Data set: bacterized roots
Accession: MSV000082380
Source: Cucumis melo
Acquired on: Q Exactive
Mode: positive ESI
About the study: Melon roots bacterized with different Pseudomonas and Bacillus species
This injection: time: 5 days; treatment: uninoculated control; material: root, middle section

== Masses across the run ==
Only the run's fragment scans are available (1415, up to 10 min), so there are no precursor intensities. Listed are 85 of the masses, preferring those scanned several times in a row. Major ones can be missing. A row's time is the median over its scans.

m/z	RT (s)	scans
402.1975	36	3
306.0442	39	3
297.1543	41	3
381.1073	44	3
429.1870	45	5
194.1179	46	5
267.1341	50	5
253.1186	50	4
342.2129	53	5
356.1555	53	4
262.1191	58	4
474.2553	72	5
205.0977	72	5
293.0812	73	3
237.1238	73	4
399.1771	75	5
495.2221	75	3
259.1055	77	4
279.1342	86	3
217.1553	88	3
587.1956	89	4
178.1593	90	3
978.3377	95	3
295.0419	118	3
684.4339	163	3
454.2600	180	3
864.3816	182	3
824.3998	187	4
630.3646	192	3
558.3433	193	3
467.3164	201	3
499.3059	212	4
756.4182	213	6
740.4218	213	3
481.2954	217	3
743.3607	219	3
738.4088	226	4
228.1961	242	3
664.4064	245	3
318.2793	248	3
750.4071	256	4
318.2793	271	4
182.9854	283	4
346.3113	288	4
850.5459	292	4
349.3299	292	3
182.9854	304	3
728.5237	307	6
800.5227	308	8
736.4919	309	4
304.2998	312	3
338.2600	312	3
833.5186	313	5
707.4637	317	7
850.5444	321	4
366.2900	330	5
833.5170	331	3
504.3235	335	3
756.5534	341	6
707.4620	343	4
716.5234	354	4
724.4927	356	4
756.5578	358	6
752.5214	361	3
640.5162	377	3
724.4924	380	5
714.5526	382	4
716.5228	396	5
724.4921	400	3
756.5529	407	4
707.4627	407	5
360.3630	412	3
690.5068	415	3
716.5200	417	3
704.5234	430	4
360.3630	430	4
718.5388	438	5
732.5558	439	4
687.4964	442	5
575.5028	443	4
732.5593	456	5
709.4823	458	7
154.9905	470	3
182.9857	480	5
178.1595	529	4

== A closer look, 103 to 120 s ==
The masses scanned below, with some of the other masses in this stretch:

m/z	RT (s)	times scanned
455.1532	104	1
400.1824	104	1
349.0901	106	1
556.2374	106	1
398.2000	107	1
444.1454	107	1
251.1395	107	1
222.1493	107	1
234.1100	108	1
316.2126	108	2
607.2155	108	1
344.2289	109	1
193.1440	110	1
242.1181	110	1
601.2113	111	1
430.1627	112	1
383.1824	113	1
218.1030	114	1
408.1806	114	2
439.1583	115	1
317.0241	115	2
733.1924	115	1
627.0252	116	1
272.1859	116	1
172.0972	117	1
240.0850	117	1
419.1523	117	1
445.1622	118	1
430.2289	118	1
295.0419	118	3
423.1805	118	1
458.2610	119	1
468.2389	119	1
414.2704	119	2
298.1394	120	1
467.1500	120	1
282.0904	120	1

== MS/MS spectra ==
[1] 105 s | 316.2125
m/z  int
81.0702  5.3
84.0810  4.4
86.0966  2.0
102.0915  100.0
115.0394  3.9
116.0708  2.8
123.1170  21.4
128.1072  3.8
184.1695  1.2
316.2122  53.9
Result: Peaks explained: 123.1170 C9H15+, 102.0915 C5H12NO+. Likely formula C16H29NO5 ([M+H]+, ion C16H30NO5+). Confidence 0.91.
Candidates for C16H29NO5 [M+H]+, with the chance of each:
COC(=O)CCC(=O)OCCN1C(C)(C)CC(O)CC1(C)C, p=0.11
CC1(C)CC(OC(=O)CCCC(=O)O)CC(C)(C)N1CCO (in silico), p=0.03
COC(=O)CCC(=O)OC1CC(C)(C)N(CCO)C(C)(C)C1 (in silico), p=0.03
not listed, p=0.83

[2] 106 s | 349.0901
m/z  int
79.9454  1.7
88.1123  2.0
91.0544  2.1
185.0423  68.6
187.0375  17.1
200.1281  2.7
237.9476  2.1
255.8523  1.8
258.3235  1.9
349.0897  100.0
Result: [M+Na]+ of C15H18O8; a weak lead is O=C(O)C=Cc1ccc(OC2OC(CO)C(O)C(O)C2O)cc1 or something close to it. Confidence 0.55.
Candidates for C15H18O8 [M+Na]+, with the chance of each:
O=C(O)C=Cc1ccc(OC2OC(CO)C(O)C(O)C2O)cc1, p=0.08
O=C(O)C=Cc1ccccc1OC1OC(CO)C(O)C(O)C1O, p=0.06
Coumaroyl Hexoside, O=C(C=Cc1ccc(O)cc1)OC1OC(CO)C(O)C(O)C1O, p=0.05
O=C(C=Cc1ccccc1O)OC1OC(CO)C(O)C(O)C1O, p=0.05
O=C(O)C(=Cc1ccccc1)OC1OC(CO)C(O)C(O)C1O, p=0.03
not listed, p=0.73

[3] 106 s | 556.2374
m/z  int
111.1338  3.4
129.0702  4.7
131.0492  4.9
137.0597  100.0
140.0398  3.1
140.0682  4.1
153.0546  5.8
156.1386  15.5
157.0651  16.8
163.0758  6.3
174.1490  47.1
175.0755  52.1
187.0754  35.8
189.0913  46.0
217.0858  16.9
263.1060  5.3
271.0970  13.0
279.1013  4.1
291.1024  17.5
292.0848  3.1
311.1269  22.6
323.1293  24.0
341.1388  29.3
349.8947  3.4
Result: Peaks explained: 175.0755 C11H11O2+, 174.1490 C9H20NO2+, 137.0597 C8H9O2+. The ion is C26H38NO12+. Confidence 1.00.

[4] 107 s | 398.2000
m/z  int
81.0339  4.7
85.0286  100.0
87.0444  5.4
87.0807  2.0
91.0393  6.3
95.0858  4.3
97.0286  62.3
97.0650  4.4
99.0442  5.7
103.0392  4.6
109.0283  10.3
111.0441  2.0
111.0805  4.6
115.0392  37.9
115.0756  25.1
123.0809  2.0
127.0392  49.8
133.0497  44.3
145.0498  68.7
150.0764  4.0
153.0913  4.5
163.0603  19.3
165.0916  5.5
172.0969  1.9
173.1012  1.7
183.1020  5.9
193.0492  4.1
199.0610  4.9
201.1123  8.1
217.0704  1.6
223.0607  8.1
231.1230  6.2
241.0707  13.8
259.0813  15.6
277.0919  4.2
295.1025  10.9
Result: Ranked ion formulas (unconfirmed): C20H32NO5S+ 0.74. If C20H32NO5S+: assigned product ions: 145.0498 C6H9O4+, 127.0392 C6H7O3+, 97.0286 C5H5O2+, 85.0286 C4H5O2+.

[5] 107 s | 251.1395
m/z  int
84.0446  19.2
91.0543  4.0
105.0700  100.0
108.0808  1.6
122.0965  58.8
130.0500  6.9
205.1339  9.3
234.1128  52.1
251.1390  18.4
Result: Assigned product ions: 234.1128 C13H16NO3+, 122.0965 C8H12N+, 105.0700 C8H9+. Likely formula C13H18N2O3 ([M+H]+, ion C13H19N2O3+). Confidence 0.99.
Candidates for C13H18N2O3 [M+H]+, with the chance of each:
2-amino-5-oxo-5-(2-phenylethylamino)pentanoic acid, NC(CCC(=O)NCCc1ccccc1)C(=O)O (in silico), p=0.23
not listed, p=0.77

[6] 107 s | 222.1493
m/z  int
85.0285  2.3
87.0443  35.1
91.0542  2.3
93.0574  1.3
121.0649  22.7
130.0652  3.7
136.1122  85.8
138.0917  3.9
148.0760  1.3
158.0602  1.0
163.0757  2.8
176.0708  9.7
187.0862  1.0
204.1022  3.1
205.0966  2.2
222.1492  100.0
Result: The ion is C13H20NO2+. Confidence 0.99.

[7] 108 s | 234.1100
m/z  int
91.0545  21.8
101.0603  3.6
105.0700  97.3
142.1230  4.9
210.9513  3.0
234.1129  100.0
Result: Low-mass fragments fit 142.1230 C8H16NO+, 105.0700 C8H9+, 91.0545 C7H7+.

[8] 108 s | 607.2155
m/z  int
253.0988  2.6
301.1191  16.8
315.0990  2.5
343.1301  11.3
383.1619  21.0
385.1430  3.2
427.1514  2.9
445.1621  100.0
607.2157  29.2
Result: Ranked ion formulas (unconfirmed): C31H36NaO11+ 0.59. If right, neutral C31H36O11, [M+Na]+. If C31H36NaO11+: assigned product ions: 445.1621 C25H26NaO6+, 383.1619 C24H24NaO3+. Mass differences fit C6H10O5 to 445.1621.

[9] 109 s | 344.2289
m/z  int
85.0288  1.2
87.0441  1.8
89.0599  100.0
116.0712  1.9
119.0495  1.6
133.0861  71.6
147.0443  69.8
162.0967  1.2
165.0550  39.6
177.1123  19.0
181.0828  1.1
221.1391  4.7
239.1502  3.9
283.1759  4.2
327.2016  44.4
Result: Peaks explained: 327.2016 C14H31O8+, 177.1123 C8H17O4+, 165.0550 C9H9O3+, 147.0443 C9H7O2+, 133.0861 C6H13O3+, 89.0599 C4H9O2+. heptaethylene glycol, OCCOCCOCCOCCOCCOCCOCCO; C14H30O8, [M+NH4]+. No standard was run. Confidence 0.92. Class: Organooxygen compounds.
Candidates for C14H30O8 [M+NH4]+, with the chance of each:
heptaethylene glycol, OCCOCCOCCOCCOCCOCCOCCO, p=0.92
not listed, p=0.08

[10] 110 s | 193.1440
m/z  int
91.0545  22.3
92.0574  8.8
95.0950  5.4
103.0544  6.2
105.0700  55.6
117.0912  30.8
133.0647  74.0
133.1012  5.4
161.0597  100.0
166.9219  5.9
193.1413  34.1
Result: Low-mass fragments fit 117.0912 C6H13O2+.

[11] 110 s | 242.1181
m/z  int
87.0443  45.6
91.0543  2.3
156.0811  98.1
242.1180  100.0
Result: Fragments: 156.0811 C11H10N+, 87.0443 C4H7O2+. Likely formula C15H16NO2 ([M]+, ion C15H16NO2+). Confidence 0.88. Class: Pyridines and derivatives.
Candidates for C15H16NO2 [M]+, with the chance of each:
O=C(O)CCC[n+]1ccc(-c2ccccc2)cc1 (in silico), p=0.22
not listed, p=0.78

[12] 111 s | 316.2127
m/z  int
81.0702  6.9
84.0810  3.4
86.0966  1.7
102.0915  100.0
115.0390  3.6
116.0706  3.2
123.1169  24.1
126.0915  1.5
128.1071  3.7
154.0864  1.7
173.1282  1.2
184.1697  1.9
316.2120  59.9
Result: Fragment formulas: 123.1169 C9H15+, 102.0915 C5H12NO+. Likely formula C16H29NO5 ([M+H]+, ion C16H30NO5+). Confidence 0.91. Class: Fatty Acyls.
Candidates for C16H29NO5 [M+H]+, with the chance of each:
COC(=O)CCC(=O)OCCN1C(C)(C)CC(O)CC1(C)C, p=0.11
CC1(C)CC(OC(=O)CCCC(=O)O)CC(C)(C)N1CCO (in silico), p=0.03
COC(=O)CCC(=O)OC1CC(C)(C)N(CCO)C(C)(C)C1 (in silico), p=0.03
not listed, p=0.83

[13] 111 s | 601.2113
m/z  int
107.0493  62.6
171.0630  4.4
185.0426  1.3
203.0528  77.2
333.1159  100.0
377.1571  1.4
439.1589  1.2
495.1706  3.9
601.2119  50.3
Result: Fragments: 333.1159 C12H22NaO9+, 203.0528 C6H12NaO6+, 171.0630 C6H12NaO4+, 107.0493 C7H7O+. Likely formula C25H38O15 ([M+Na]+, ion C25H38NaO15+). Confidence 0.99.
Candidates for C25H38O15 [M+Na]+, with the chance of each:
CCC(C)(OC1OC(CO)C(O)C(O)C1O)C(O)C(=O)OCc1ccc(OC2OC(CO)C(O)C(O)C2O)cc1 (in silico), p=0.11
CCC(C)(O)C(OC1OC(CO)C(O)C(O)C1O)C(=O)OCc1ccc(OC2OC(CO)C(O)C(O)C2O)cc1 (in silico), p=0.03
not listed, p=0.86

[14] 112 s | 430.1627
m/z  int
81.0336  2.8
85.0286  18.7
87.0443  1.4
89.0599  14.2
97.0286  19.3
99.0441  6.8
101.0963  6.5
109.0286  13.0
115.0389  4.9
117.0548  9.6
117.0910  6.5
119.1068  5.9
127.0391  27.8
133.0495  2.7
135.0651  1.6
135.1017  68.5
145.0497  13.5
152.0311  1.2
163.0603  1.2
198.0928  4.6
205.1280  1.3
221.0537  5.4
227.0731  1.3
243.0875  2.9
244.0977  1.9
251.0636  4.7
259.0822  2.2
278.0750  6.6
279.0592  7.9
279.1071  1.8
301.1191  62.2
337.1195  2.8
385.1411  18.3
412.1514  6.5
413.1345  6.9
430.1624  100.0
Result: Assigned product ions: 385.1411 C15H26N2NaO6S+, 301.1191 C11H22N2NaO4S+, 135.1017 C6H15O3+, 127.0391 C6H7O3+, 97.0286 C5H5O2+, 85.0286 C4H5O2+. [M+Na]+ of C16H29N3O7S; a weak lead is CCCCCC(O)SCC(NC(=O)CCC(N)C(=O)O)C(=O)NCC(=O)O or something close to it. Confidence 0.51.

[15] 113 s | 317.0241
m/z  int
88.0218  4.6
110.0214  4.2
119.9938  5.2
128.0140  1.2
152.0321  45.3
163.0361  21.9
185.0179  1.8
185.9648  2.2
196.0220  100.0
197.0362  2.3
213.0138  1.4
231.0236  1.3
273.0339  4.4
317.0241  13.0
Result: Assigned ions: 152.0321 C5H7NNaO3+, 88.0218 C3H6NS+. Best ion formula, uncertain: C9H14N2NaO5S2+. Confidence 0.73.

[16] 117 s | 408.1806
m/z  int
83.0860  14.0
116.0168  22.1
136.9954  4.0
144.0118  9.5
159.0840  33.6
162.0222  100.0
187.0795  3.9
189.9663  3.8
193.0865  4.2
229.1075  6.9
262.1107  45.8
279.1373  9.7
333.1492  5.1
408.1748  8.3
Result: Appears at about the same time as scan 14, and the two masses fit one molecule, C16H29N3O7S, as [M+Na]+ there and [M+H]+ here. That would make the ion C16H30N3O7S+.

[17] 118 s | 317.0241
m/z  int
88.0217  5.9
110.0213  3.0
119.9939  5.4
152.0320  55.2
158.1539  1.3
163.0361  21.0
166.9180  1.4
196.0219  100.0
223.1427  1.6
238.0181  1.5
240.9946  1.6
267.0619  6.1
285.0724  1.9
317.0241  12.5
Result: Assigned ions: 152.0320 C5H7NNaO3+, 88.0217 C3H6NS+. Best ion formula, uncertain: C9H14N2NaO5S2+. Confidence 0.73.

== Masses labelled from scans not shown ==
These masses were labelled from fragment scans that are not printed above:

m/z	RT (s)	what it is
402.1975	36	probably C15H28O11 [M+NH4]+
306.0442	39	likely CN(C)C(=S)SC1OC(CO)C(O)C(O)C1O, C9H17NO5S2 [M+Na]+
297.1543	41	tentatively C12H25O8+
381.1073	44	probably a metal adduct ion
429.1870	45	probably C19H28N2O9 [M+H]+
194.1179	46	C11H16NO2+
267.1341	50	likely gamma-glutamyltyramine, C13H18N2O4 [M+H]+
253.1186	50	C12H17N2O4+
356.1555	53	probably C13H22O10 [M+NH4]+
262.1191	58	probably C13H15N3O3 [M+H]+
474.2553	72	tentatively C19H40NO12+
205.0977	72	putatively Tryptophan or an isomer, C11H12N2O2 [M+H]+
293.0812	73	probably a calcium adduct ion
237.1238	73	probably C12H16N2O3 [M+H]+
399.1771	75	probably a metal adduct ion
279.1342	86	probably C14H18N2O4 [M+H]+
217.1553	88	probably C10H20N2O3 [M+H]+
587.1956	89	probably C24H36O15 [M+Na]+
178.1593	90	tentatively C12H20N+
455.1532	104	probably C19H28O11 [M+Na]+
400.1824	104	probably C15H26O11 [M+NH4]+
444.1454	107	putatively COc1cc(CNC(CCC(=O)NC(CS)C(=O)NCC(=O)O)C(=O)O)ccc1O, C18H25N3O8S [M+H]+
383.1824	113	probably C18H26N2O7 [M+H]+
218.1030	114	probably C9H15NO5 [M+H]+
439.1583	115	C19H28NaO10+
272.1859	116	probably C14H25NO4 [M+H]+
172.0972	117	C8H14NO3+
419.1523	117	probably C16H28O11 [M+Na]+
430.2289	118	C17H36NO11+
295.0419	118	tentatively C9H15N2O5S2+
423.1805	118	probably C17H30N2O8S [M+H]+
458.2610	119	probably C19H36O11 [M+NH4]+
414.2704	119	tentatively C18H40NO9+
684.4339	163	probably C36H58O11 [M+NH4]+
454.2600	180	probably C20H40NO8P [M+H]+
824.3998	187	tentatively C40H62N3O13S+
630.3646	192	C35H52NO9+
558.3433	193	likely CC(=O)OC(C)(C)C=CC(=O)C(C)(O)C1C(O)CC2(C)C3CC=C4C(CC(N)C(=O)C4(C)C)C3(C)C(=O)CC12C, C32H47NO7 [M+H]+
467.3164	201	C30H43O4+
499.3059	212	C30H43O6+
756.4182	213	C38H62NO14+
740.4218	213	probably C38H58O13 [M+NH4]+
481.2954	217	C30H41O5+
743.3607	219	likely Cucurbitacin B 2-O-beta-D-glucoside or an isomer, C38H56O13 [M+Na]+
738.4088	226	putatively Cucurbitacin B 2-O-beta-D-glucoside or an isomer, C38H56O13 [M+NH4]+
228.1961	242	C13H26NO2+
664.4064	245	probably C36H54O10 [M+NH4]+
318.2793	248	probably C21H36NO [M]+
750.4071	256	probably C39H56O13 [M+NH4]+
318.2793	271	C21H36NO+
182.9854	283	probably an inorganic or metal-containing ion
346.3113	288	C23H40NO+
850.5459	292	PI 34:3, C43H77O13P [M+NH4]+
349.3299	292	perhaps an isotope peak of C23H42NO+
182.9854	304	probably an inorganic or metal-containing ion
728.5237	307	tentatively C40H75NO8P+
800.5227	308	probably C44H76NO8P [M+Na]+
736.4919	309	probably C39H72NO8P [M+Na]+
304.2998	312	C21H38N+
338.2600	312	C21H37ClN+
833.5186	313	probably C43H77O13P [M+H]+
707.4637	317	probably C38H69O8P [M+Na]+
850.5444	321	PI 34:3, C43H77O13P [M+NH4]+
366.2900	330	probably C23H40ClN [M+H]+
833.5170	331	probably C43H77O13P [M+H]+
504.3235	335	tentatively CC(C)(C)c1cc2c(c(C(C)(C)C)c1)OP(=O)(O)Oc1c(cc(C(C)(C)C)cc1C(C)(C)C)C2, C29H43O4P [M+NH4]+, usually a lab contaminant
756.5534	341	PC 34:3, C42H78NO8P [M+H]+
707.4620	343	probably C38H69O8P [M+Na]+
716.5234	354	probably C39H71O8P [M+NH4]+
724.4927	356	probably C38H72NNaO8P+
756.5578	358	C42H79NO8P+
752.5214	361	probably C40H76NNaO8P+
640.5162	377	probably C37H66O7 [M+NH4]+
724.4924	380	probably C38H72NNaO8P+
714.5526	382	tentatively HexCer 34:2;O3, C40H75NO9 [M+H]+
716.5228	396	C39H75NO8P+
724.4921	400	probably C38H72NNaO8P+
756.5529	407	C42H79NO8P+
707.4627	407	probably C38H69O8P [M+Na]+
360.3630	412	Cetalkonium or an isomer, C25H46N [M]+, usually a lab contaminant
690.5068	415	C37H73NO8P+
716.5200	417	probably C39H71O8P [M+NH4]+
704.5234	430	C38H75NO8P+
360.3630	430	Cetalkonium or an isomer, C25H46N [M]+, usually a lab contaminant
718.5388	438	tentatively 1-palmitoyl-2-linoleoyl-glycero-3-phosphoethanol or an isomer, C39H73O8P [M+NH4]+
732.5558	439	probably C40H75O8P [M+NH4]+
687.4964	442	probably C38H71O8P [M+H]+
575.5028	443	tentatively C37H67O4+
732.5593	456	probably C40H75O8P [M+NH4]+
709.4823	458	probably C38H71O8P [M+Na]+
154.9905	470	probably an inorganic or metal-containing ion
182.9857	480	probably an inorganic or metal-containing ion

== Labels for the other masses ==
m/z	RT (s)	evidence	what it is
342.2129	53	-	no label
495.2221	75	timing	probably [2M+Na]+ of the molecule that gives 237.1238 (C12H16N2O3)
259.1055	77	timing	probably [M+Na]+ of the molecule that gives 237.1238 (C12H16N2O3)
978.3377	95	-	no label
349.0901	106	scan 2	tentatively O=C(O)C=Cc1ccc(OC2OC(CO)C(O)C(O)C2O)cc1 or an isomer, C15H18O8 [M+Na]+
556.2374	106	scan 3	C26H38NO12+
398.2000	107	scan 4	no label
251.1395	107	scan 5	probably C13H18N2O3 [M+H]+
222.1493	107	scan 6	C13H20NO2+
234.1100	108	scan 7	no label
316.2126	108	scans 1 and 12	probably C16H29NO5 [M+H]+
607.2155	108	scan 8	no label
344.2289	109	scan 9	heptaethylene glycol, C14H30O8 [M+NH4]+, usually a lab contaminant
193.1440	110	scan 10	no label
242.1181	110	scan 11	probably C15H16NO2 [M]+
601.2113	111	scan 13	probably C25H38O15 [M+Na]+
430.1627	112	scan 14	tentatively CCCCCC(O)SCC(NC(=O)CCC(N)C(=O)O)C(=O)NCC(=O)O or an isomer, C16H29N3O7S [M+Na]+
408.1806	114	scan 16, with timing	probably [M+H]+ of the molecule that gives 430.1627 (C16H29N3O7S)
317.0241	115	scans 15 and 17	tentatively C9H14N2NaO5S2+
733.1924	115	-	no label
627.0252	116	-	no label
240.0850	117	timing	probably [M+Na]+ of the molecule that gives 218.1030 (C9H15NO5)
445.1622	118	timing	probably [M+Na]+ of the molecule that gives 423.1805 (C17H30N2O8S)
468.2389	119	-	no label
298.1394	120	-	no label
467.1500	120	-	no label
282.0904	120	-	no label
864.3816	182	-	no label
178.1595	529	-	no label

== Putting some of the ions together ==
- At 73 s, 3 masses probably come from one molecule, C12H16N2O3: 237.1238 [M+H]+, 259.1055 [M+Na]+ and 495.2221 [2M+Na]+.
- At 112 s, 2 masses probably come from one molecule, tentatively CCCCCC(O)SCC(NC(=O)CCC(N)C(=O)O)C(=O)NCC(=O)O or an isomer (C16H29N3O7S): 430.1627 [M+Na]+ and 408.1806 [M+H]+.
- At 114 s, 2 masses probably come from one molecule, C9H15NO5: 218.1030 [M+H]+ and 240.0850 [M+Na]+.
- At 118 s, 2 masses probably come from one molecule, C17H30N2O8S: 423.1805 [M+H]+ and 445.1622 [M+Na]+.